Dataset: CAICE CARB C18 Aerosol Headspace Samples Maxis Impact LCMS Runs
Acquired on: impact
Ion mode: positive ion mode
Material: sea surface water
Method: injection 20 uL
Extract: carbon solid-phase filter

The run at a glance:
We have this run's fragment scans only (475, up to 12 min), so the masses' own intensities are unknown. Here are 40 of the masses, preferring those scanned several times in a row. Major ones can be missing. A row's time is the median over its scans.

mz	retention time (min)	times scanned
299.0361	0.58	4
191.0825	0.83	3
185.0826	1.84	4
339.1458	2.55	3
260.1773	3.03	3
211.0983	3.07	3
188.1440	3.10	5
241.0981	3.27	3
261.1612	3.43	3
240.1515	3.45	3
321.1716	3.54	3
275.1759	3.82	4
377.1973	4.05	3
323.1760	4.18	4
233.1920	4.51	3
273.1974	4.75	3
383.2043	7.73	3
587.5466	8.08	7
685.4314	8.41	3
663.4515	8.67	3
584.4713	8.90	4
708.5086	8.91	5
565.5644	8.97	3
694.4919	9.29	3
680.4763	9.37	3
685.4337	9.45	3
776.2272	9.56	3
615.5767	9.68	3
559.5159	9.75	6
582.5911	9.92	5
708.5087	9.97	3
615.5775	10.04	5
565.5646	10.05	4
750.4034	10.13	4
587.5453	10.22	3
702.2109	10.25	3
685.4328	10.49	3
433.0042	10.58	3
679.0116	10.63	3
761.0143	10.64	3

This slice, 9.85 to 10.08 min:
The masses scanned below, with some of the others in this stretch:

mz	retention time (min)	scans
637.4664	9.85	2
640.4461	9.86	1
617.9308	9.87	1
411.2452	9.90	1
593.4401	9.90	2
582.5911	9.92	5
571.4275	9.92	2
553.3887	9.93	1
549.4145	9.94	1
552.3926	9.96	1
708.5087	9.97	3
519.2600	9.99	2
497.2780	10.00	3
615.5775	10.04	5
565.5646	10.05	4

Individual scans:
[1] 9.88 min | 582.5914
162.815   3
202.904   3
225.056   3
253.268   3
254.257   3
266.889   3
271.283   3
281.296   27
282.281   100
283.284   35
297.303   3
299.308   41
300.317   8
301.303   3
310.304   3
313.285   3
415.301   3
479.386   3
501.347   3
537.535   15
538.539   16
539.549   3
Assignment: [M+NH4]+ of C36H72N2O2; a weak lead is N-[2-(hexadecanoylamino)ethyl]octadecanamide, CCCCCCCCCCCCCCCCCC(=O)NCCNC(=O)CCCCCCCCCCCCCCC or something close to it.
Peak assignments:
  m/z 537.535 C34H69N2O2+ (C2H7N lost)
  m/z 299.308 C18H39N2O+
  m/z 282.281 C18H36NO+
  m/z 281.296 C18H37N2+

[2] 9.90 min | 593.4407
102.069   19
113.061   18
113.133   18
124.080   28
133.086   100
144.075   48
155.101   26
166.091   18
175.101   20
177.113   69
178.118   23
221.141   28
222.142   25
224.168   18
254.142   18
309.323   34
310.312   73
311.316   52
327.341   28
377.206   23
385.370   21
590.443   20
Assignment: By mass alone: 113.133 C8H17+.

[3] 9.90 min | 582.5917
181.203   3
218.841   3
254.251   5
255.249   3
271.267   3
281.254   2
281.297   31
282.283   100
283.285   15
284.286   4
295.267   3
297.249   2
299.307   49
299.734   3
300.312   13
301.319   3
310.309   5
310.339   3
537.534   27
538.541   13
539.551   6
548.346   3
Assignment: Best ion formula, uncertain: C36H76N3O2+.

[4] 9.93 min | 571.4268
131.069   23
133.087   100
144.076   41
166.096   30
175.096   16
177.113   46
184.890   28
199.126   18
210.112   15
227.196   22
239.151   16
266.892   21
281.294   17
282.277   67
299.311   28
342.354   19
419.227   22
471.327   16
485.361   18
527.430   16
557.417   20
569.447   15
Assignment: No annotation.

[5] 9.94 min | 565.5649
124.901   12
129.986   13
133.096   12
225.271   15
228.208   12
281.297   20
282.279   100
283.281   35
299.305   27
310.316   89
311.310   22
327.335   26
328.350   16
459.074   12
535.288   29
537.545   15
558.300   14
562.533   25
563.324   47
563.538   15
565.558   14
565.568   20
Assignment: Best ion formula, uncertain: C36H73N2O2+. Another ion of the same compound would help confirm this. Much of the strong signal is not assigned to this ion.

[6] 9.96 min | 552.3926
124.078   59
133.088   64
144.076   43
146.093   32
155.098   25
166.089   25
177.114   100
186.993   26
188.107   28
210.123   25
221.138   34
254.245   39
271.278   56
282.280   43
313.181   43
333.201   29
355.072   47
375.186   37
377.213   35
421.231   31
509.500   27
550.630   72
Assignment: By mass alone: 124.078 C7H10NO+.

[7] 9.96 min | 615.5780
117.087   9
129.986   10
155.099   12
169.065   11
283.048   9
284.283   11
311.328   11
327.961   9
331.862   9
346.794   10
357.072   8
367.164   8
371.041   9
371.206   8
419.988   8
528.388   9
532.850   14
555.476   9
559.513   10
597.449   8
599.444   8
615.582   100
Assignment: Best ion formula, uncertain: C38H76N2NaO2+. Another ion of the same compound would help confirm this.

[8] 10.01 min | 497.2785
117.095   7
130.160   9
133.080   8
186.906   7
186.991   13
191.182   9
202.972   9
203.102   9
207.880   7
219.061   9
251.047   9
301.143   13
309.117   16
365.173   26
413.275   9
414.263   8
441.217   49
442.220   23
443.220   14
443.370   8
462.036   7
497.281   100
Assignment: Losses from the precursor: C4H8 to 441.217. By mass alone: 130.160 C8H20N+.

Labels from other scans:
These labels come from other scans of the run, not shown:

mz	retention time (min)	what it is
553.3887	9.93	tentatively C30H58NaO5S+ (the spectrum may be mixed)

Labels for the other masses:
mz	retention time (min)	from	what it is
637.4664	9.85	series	probably an ethoxylated polymer, one of a series with steps of C2H4O
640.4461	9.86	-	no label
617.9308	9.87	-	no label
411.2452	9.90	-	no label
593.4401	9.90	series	probably an ethoxylated polymer, one of a series with steps of C2H4O
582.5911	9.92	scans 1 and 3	tentatively N-[2-(hexadecanoylamino)ethyl]octadecanamide or an isomer, C36H72N2O2 [M+NH4]+, usually a lab contaminant
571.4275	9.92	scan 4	no label
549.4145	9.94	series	probably an ethoxylated polymer, one of a series with steps of C2H4O
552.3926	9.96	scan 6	no label
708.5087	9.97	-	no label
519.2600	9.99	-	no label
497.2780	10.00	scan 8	no label
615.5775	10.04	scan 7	tentatively C38H76N2NaO2+
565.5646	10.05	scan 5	tentatively C36H73N2O2+ (the spectrum may be mixed)